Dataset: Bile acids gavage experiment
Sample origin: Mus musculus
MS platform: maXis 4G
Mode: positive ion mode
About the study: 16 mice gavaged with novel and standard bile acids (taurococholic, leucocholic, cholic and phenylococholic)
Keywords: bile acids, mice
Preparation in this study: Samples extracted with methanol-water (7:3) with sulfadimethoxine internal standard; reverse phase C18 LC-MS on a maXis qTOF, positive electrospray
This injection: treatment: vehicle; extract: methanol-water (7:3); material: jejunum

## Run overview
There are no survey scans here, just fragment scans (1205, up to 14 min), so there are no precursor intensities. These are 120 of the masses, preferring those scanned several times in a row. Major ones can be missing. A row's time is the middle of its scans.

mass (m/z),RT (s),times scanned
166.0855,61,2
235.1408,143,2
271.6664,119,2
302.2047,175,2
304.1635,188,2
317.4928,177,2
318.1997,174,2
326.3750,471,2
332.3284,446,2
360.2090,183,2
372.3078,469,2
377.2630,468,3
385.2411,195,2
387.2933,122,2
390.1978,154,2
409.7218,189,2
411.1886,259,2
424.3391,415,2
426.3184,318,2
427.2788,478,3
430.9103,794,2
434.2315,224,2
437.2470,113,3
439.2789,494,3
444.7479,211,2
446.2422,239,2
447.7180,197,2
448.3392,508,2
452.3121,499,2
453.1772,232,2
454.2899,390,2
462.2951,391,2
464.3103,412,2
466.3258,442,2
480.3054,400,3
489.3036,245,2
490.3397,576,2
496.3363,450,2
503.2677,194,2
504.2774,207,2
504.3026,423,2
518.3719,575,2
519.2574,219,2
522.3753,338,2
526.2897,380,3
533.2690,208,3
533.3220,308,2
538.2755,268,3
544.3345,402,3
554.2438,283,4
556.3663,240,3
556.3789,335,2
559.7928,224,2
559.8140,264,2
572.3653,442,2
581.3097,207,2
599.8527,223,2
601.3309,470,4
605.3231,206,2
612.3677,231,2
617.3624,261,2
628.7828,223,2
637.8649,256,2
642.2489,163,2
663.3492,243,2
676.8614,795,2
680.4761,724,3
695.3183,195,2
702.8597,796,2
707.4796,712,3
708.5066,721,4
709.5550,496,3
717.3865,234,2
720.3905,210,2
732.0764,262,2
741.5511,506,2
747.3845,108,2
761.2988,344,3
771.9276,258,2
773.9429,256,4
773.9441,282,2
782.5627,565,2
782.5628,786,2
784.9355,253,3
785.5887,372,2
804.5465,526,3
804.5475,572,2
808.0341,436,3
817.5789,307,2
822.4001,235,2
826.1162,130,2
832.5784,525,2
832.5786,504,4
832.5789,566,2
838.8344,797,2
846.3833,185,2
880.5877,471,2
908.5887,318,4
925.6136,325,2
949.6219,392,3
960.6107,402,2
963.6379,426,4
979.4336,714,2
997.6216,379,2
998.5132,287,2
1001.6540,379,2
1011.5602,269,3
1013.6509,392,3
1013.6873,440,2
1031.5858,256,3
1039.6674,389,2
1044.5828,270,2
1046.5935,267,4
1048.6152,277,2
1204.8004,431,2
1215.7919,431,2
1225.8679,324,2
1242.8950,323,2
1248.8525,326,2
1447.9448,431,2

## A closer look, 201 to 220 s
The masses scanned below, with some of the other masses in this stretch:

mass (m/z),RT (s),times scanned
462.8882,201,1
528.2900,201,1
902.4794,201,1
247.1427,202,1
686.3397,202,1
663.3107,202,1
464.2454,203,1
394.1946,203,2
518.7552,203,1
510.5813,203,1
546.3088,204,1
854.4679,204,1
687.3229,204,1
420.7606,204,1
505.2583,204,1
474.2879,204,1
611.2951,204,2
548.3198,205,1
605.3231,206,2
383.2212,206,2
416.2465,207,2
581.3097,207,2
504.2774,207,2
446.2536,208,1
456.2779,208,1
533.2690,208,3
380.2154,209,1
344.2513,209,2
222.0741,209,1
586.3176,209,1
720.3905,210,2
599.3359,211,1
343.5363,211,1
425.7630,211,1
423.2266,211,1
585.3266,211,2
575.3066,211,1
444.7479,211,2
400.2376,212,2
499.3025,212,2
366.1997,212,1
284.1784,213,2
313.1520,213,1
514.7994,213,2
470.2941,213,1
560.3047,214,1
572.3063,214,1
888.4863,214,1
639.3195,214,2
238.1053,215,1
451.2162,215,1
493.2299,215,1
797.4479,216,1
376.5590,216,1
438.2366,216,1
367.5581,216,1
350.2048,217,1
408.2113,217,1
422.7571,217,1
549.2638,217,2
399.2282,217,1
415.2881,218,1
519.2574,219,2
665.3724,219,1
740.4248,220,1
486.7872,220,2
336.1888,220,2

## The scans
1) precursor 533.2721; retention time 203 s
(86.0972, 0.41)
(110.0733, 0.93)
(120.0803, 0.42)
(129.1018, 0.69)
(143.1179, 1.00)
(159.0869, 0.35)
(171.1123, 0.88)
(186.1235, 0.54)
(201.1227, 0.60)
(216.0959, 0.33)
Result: Low-mass fragments fit 143.1179 C7H15N2O+, 120.0803 C8H10N+, 86.0972 C5H12N+. Possible markers: 120.0803 (phenylalanine immonium), 86.0972 (leucine or isoleucine immonium).

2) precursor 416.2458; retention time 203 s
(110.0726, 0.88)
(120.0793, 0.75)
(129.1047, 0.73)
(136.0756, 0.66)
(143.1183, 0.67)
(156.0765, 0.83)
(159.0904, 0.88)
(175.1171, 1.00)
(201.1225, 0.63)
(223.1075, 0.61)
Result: Low-mass fragments fit 156.0765 C6H10N3O2+, 143.1183 C7H15N2O+.

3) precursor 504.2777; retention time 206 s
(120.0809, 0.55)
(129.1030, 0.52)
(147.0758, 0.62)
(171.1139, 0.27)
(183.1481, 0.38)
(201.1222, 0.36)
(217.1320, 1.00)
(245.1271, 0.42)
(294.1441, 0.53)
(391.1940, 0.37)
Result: Ion formula probably C25H38N5O6+. This scan alone may not settle the call.
Fragment ions: m/z 294.1441 C14H20N3O4+; m/z 217.1320 C11H15N5+•; m/z 183.1481 C10H19N2O+; m/z 147.0758 C5H11N2O3+; m/z 129.1030 C6H13N2O+; m/z 120.0809 C8H10N+

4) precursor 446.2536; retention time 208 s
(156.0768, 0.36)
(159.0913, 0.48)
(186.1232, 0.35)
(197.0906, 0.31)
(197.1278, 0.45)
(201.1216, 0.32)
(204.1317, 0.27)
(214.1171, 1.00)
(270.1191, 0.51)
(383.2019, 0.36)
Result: Low-mass fragments fit 159.0913 C10H11N2+. Possible markers: 159.0913 (tryptophan immonium).

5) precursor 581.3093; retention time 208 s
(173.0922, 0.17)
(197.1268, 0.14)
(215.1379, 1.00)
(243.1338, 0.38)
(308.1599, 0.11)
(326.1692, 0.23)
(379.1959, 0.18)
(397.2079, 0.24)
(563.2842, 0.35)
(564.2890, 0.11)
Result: Not annotated.

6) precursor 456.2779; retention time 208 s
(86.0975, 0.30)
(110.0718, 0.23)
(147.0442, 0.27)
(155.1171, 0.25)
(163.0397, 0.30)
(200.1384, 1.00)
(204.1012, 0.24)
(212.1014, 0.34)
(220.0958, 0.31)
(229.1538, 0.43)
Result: Ion formula probably C21H38N5O6+. This scan alone may not settle the call.
Fragment ions: m/z 229.1538 C11H21N2O3+; m/z 220.0958 C12H14NO3+; m/z 204.1012 C12H14NO2+; m/z 200.1384 C9H18N3O2+; m/z 163.0397 C9H7O3+; m/z 155.1171 C8H15N2O+; m/z 147.0442 C9H7O2+; m/z 110.0718 C5H8N3+

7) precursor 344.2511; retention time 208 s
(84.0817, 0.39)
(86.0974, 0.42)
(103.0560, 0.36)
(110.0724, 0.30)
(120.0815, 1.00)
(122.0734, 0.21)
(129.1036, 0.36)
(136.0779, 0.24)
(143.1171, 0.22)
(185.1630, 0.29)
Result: Ion formula probably C17H34N3O4+. This scan alone may not settle the call.

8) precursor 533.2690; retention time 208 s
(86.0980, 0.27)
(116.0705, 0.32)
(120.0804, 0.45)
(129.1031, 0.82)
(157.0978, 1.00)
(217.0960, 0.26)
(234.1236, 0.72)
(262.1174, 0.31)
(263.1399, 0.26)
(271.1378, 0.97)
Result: Tentatively CC(C)C(NC(=O)CN)C(=O)NC(CC(N)=O)C(=O)NC(Cc1ccccc1)C(=O)N1CCCC1C(=O)O or a related isomer (C25H36N6O7, [M+H]+). Likely class: Polypeptides.
Fragment ions: m/z 263.1399 C14H19N2O3+; m/z 262.1174 C13H16N3O3+; m/z 234.1236 C12H16N3O2+; m/z 217.0960 C12H13N2O2+; m/z 157.0978 C7H13N2O2+; m/z 120.0804 C8H10N+; m/z 116.0705 C5H10NO2+

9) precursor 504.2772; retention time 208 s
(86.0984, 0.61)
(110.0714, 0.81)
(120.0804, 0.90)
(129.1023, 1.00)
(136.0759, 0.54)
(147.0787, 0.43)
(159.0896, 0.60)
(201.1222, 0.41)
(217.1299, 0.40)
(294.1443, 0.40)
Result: Ion formula probably C25H38N5O6+.
Fragment ions: m/z 294.1443 C14H20N3O4+; m/z 217.1299 C8H17N4O3+; m/z 147.0787 C8H9N3+•; m/z 136.0759 C8H10NO+; m/z 129.1023 C6H13N2O+; m/z 120.0804 C8H10N+; m/z 110.0714 C5H8N3+

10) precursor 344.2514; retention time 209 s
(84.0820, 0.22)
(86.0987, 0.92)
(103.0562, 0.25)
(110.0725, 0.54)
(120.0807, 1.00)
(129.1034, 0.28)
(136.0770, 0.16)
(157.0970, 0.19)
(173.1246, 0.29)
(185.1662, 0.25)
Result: Ion formula probably C17H34N3O4+. This scan alone may not settle the call.

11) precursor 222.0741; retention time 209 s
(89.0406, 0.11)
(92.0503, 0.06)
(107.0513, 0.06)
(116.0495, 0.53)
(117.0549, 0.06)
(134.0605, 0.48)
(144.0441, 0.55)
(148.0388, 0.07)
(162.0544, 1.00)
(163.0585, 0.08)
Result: Ion C11H12NO4+, likely [M+H]+ of C11H11NO4; structure open. Likely class: Indoles and derivatives.
Fragment ions: m/z 162.0544 C9H8NO2+ loss of C2H4O2; m/z 148.0388 C8H6NO2+ loss of C3H6O2; m/z 144.0441 C9H6NO+ loss of C2H6O3; m/z 134.0605 C8H8NO+ loss of C3H4O3; m/z 116.0495 C8H6N+ loss of C3H6O4; m/z 92.0503 C6H6N+ loss of C5H6O4
Candidates for C11H11NO4 [M+H]+, with the chance of each: 0.22 3,5-dihydroxy-3-(2-oxopropyl)-1H-indol-2-one, CC(=O)CC1(O)C(=O)Nc2ccc(O)cc21; 0.16 Methyl 5-hydroxyoxindole-3-acetate, COC(=O)CC1C(=O)Nc2ccc(O)cc21; 0.03 (7-hydroxy-2-oxo-3,4-dihydro-1H-quinolin-3-yl) acetate, CC(=O)OC1Cc2ccc(O)cc2NC1=O; 0.59 not listed

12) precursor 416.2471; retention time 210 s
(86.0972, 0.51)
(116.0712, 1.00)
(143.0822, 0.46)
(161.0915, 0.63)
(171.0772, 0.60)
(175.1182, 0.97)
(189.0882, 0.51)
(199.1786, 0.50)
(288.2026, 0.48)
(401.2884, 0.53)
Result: Low-mass fragments fit 161.0915 C6H13N2O3+, 116.0712 C5H10NO2+, 86.0972 C5H12N+. Possible markers: 86.0972 (leucine or isoleucine immonium).

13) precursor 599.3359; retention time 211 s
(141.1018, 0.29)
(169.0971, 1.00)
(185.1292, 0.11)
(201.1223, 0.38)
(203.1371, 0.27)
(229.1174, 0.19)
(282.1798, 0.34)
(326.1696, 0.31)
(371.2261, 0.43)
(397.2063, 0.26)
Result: Ion C27H47N6O9+, likely [M+H]+ of C27H46N6O9; structure open. Likely class: Polypeptides.
Fragment ions: m/z 397.2063 C18H29N4O6+; m/z 229.1174 C10H17N2O4+; m/z 201.1223 C9H17N2O3+; m/z 185.1292 C9H17N2O2+; m/z 169.0971 C8H13N2O2+; m/z 141.1018 C7H13N2O+

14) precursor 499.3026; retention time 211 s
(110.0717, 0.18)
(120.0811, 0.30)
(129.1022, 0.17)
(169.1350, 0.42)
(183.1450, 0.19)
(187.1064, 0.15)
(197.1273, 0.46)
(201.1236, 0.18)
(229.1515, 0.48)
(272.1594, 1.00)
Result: Low-mass fragments fit 120.0811 C8H10N+. Possible markers: 120.0811 (phenylalanine immonium).

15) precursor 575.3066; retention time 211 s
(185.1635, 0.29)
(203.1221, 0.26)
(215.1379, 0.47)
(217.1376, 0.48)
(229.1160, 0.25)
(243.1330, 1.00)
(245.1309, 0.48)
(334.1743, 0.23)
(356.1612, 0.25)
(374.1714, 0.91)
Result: No annotation.

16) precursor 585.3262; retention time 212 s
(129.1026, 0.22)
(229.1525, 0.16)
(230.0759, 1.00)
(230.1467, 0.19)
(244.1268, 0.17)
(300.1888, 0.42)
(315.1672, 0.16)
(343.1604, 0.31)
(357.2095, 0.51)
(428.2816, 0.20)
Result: Low-mass fragments fit 129.1026 C6H13N2O+.

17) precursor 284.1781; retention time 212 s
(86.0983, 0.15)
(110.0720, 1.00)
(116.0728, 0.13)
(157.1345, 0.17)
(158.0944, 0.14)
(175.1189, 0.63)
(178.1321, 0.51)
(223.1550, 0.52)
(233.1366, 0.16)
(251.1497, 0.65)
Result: No annotation.

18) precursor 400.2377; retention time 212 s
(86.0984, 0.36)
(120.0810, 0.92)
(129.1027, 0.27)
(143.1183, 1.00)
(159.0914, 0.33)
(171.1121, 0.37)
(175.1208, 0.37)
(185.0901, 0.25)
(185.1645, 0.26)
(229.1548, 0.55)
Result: Low-mass fragments fit 159.0914 C10H11N2+, 143.1183 C7H15N2O+, 129.1027 C6H13N2O+, 120.0810 C8H10N+. Possible markers: 159.0914 (tryptophan immonium), 120.0810 (phenylalanine immonium).

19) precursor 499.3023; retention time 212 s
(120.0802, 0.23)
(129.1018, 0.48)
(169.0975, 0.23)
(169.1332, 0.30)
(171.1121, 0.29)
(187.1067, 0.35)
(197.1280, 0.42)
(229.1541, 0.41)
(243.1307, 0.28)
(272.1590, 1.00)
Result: Low-mass fragments fit 120.0802 C8H10N+. Possible markers: 120.0802 (phenylalanine immonium).

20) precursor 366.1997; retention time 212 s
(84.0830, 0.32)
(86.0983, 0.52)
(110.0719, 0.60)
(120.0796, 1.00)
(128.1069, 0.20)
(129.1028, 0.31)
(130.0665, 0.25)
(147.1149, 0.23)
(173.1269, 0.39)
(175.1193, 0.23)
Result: Ion formula probably C18H28N3O5+.

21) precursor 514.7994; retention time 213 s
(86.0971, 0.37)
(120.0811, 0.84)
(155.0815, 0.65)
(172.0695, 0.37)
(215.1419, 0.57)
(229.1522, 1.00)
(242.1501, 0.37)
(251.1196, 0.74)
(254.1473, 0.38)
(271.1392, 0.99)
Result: Low-mass fragments fit 155.0815 C7H11N2O2+, 120.0811 C8H10N+, 86.0971 C5H12N+. Possible markers: 120.0811 (phenylalanine immonium), 86.0971 (leucine or isoleucine immonium).

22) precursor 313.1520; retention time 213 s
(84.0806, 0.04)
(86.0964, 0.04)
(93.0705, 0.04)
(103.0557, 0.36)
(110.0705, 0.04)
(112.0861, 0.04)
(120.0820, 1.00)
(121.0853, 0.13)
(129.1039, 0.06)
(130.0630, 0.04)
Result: Composition C18H21N2O3+; not identified further. This scan alone may not settle the call.

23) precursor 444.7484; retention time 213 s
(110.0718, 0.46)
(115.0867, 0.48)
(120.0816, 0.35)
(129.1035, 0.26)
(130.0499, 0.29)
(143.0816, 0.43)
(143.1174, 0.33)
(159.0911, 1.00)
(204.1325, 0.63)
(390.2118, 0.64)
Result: Low-mass fragments fit 159.0911 C10H11N2+, 143.0816 C6H11N2O2+, 130.0499 C5H8NO3+, 120.0816 C8H10N+, 115.0867 C5H11N2O+. Possible markers: 159.0911 (tryptophan immonium), 120.0816 (phenylalanine immonium).

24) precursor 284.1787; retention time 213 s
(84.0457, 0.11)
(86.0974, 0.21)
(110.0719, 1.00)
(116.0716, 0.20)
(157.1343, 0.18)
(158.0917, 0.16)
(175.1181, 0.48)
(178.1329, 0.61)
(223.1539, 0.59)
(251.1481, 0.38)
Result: Low-mass fragments fit 157.1343 C8H17N2O+.

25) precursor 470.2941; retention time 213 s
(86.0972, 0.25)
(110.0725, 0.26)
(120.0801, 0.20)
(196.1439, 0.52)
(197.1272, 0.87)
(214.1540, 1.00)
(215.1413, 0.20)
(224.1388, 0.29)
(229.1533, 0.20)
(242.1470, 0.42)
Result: Ion formula probably C22H40N5O6+.
Fragment ions: m/z 242.1470 C6H20N5O5+; m/z 224.1388 C11H18N3O2+; m/z 215.1413 C13H17N3+•; m/z 214.1540 C10H20N3O2+; m/z 196.1439 C10H18N3O+; m/z 120.0801 C8H10N+; m/z 86.0972 C5H12N+
Candidates for C22H39N5O6 [M+H]+, with the chance of each: 0.17 Gln-Leu-Leu-Pro, CC(C)CC(NC(=O)C(N)CCC(N)=O)C(=O)NC(CC(C)C)C(=O)N1CCCC1C(=O)O; 0.83 not listed

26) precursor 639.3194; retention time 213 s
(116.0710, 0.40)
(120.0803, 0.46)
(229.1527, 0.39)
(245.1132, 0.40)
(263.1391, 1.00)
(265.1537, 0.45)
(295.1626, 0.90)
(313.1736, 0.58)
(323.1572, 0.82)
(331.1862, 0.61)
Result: Ion C30H47N4O11+, likely [M+H]+ of C30H46N4O11; structure open.
Fragment ions: m/z 331.1862 C15H27N2O6+; m/z 265.1537 C14H21N2O3+; m/z 263.1391 C14H19N2O3+; m/z 245.1132 C10H17N2O5+; m/z 120.0803 C8H10N+; m/z 116.0710 C5H10NO2+
Candidates for C30H46N4O11 [M+H]+, with the chance of each: 0.09 CC(C)CC(NC(=O)C(NCC(=O)C(O)C(O)C(O)CO)C(C)O)C(=O)NC(Cc1ccccc1)C(=O)N1CCCC1C(=O)O (in silico); 0.09 CCC(C)C(NC(=O)C(NCC(=O)C(O)C(O)C(O)CO)C(C)O)C(=O)NC(Cc1ccccc1)C(=O)N1CCCC1C(=O)O (in silico); 0.82 not listed

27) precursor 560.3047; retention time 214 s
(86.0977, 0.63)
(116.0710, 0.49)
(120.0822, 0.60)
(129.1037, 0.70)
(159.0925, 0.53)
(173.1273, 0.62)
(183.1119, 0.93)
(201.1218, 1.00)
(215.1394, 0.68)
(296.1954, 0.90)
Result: Ion formula probably C25H46N5O7S+.
Fragment ions: m/z 296.1954 C15H26N3O3+; m/z 215.1394 C10H19N2O3+; m/z 183.1119 C9H15N2O2+; m/z 159.0925 C10H11N2+; m/z 116.0710 C5H10NO2+

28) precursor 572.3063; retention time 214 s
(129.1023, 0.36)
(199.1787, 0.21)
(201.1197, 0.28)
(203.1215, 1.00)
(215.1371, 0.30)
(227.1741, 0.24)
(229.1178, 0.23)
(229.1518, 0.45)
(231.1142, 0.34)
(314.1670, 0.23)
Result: Low-mass fragments fit 129.1023 C6H13N2O+.

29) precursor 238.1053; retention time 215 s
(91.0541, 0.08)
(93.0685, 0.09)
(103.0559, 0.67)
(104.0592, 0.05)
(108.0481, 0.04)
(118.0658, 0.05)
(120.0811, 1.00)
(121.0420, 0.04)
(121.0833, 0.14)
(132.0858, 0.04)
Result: Ion C12H16NO4+, likely [M+H]+ of C12H15NO4; structure open. This scan alone may not settle the call.
Fragment ions: m/z 120.0811 C8H10N+ loss of C4H6O4; m/z 118.0658 C8H8N+ loss of C4H8O4; m/z 91.0541 C7H7+ loss of C5H9NO4

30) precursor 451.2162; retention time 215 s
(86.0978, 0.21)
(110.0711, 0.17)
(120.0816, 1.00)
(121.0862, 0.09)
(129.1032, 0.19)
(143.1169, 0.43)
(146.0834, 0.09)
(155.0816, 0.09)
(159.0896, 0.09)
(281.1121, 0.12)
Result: Ion C21H31N4O7+, likely [M+H]+ of C21H30N4O7; structure open.
Fragment ions: m/z 281.1121 C13H17N2O5+ loss of C8H14N2O2; m/z 155.0816 C7H11N2O2+; m/z 143.1169 C7H15N2O+; m/z 120.0816 C8H10N+; m/z 110.0711 C5H8N3+

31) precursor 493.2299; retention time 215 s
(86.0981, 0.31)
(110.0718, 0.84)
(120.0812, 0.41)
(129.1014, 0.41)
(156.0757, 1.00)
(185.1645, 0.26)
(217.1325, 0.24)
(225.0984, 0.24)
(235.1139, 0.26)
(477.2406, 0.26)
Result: Low-mass fragments fit 156.0757 C6H10N3O2+, 120.0812 C8H10N+. Possible markers: 120.0812 (phenylalanine immonium).

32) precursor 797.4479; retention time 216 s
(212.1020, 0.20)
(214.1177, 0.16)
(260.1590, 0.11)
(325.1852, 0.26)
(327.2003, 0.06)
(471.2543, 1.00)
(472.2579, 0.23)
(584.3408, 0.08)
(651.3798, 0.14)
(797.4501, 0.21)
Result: Ion C35H61N10O11+, likely [M+H]+ of C35H60N10O11; structure open.
Fragment ions: m/z 797.4501 C35H61N10O11+ (precursor); m/z 214.1177 C9H16N3O3+; m/z 212.1020 C9H14N3O3+

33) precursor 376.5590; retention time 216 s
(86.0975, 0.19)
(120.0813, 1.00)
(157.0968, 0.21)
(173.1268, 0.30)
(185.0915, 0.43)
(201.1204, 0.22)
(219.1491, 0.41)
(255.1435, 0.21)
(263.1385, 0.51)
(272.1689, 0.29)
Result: Low-mass fragments fit 120.0813 C8H10N+. Possible markers: 120.0813 (phenylalanine immonium).

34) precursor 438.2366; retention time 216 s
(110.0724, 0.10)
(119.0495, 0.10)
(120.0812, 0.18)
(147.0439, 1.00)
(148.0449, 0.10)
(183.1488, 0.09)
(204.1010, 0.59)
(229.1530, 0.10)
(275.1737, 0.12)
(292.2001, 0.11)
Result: [M+H]+ of C25H31N3O4; best candidate, uncertain: Dicoumaroyl Spermidine, O=C(C=Cc1ccc(O)cc1)NCCCCNCCCNC(=O)C=Cc1ccc(O)cc1.
Fragment ions: m/z 292.2001 C16H26N3O2+ loss of C9H6O2; m/z 275.1737 C16H23N2O2+ loss of C9H9NO2; m/z 204.1010 C12H14NO2+; m/z 183.1488 C10H19N2O+; m/z 147.0439 C9H7O2+; m/z 120.0812 C8H10N+; m/z 119.0495 C8H7O+
Candidates for C25H31N3O4 [M+H]+, with the chance of each: 0.57 Dicoumaroyl Spermidine, O=C(C=Cc1ccc(O)cc1)NCCCCNCCCNC(=O)C=Cc1ccc(O)cc1; 0.14 O=C1CC(c2ccc(O)cc2)NCCCN(C(=O)C=Cc2ccc(O)cc2)CCCCN1; 0.29 not listed

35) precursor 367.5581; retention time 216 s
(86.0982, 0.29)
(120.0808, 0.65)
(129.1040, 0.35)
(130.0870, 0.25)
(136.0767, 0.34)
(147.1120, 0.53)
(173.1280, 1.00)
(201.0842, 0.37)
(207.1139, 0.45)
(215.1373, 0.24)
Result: Low-mass fragments fit 147.1120 C6H15N2O2+, 130.0870 C6H12NO2+, 120.0808 C8H10N+. Possible markers: 120.0808 (phenylalanine immonium).

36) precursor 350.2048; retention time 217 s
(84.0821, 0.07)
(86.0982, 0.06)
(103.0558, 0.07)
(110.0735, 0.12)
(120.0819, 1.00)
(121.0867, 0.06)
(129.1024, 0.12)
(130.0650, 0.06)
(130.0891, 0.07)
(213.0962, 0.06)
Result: Ion C18H28N3O4+, likely [M+H]+ of C18H27N3O4; structure open.

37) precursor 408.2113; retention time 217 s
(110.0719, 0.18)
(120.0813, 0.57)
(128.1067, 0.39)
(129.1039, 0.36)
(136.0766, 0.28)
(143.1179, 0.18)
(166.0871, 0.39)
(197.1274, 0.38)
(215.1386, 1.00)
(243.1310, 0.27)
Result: Ion C20H30N3O6+, likely [M+H]+ of C20H29N3O6; structure open.
Fragment ions: m/z 215.1386 C10H19N2O3+ loss of C10H11NO3; m/z 197.1274 C10H17N2O2+; m/z 166.0871 C9H12NO2+; m/z 143.1179 C7H15N2O+; m/z 128.1067 C7H14NO+; m/z 120.0813 C8H10N+; m/z 110.0719 C5H8N3+
Candidates for C20H29N3O6 [M+H]+, with the chance of each: 0.13 Glu-Ile-Phe, CCC(C)C(NC(=O)C(N)CCC(=O)O)C(=O)NC(Cc1ccccc1)C(=O)O; 0.05 Glu-Leu-Phe, CC(C)CC(NC(=O)C(N)CCC(=O)O)C(=O)NC(Cc1ccccc1)C(=O)O; 0.03 CC(C)C(NC(=O)C(N)CCCC(=O)O)C(=O)NC(Cc1ccccc1)C(=O)O (in silico); 0.79 not listed

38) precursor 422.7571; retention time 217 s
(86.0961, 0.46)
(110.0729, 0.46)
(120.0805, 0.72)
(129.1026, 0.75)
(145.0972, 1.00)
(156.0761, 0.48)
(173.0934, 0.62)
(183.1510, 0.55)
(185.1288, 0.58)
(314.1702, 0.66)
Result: Low-mass fragments fit 156.0761 C6H10N3O2+, 145.0972 C6H13N2O2+, 129.1026 C6H13N2O+, 120.0805 C8H10N+, 86.0961 C5H12N+. Possible markers: 120.0805 (phenylalanine immonium), 86.0961 (leucine or isoleucine immonium).

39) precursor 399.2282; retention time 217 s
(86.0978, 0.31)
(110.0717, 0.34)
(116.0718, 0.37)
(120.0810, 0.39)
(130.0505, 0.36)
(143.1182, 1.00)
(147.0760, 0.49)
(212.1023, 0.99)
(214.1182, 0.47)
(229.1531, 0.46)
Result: Low-mass fragments fit 147.0760 C5H11N2O3+, 143.1182 C7H15N2O+, 130.0505 C5H8NO3+, 120.0810 C8H10N+. Possible markers: 120.0810 (phenylalanine immonium).

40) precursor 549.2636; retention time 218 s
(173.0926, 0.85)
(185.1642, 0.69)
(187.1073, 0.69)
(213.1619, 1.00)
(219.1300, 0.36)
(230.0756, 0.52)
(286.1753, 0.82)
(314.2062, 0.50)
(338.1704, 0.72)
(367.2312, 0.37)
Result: Unassigned.

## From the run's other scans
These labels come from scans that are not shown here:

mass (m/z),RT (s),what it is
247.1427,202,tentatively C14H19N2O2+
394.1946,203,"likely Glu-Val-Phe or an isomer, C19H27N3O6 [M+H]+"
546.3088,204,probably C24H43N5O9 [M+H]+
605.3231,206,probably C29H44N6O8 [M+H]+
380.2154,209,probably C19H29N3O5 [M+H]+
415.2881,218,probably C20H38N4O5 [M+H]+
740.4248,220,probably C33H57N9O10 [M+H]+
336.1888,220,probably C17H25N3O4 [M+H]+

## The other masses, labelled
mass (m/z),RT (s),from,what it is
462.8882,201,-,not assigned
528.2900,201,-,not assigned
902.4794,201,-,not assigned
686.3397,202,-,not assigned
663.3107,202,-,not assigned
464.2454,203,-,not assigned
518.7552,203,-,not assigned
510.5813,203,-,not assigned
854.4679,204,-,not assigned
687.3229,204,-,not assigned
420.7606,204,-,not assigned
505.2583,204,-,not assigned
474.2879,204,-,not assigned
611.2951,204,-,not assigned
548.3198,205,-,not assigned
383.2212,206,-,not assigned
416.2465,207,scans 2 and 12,not assigned
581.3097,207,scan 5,not assigned
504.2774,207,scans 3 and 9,tentatively C25H38N5O6+
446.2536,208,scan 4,not assigned
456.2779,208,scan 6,tentatively C21H38N5O6+
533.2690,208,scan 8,"tentatively CC(C)C(NC(=O)CN)C(=O)NC(CC(N)=O)C(=O)NC(Cc1ccccc1)C(=O)N1CCCC1C(=O)O or an isomer, C25H36N6O7 [M+H]+"
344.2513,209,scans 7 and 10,tentatively C17H34N3O4+
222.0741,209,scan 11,probably C11H11NO4 [M+H]+
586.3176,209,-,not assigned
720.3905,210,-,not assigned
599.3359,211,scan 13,probably C27H46N6O9 [M+H]+
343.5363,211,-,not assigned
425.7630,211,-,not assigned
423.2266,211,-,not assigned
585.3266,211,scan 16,not assigned
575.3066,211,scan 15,not assigned
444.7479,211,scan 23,not assigned
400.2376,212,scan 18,not assigned
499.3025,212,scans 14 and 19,not assigned
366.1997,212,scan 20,tentatively C18H28N3O5+
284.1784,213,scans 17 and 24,not assigned
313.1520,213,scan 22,probably C18H21N2O3+
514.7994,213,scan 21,not assigned
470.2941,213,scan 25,tentatively C22H40N5O6+
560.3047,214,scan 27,tentatively C25H46N5O7S+
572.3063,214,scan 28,not assigned
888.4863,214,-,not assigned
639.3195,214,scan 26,probably C30H46N4O11 [M+H]+
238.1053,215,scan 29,probably C12H15NO4 [M+H]+
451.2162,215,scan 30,probably C21H30N4O7 [M+H]+
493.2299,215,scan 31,not assigned
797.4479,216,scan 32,probably C35H60N10O11 [M+H]+
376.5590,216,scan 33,not assigned
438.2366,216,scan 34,"tentatively Dicoumaroyl Spermidine, C25H31N3O4 [M+H]+"
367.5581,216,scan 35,not assigned
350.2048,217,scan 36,probably C18H27N3O4 [M+H]+
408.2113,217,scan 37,probably C20H29N3O6 [M+H]+
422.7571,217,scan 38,not assigned
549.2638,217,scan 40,not assigned
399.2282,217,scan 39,not assigned
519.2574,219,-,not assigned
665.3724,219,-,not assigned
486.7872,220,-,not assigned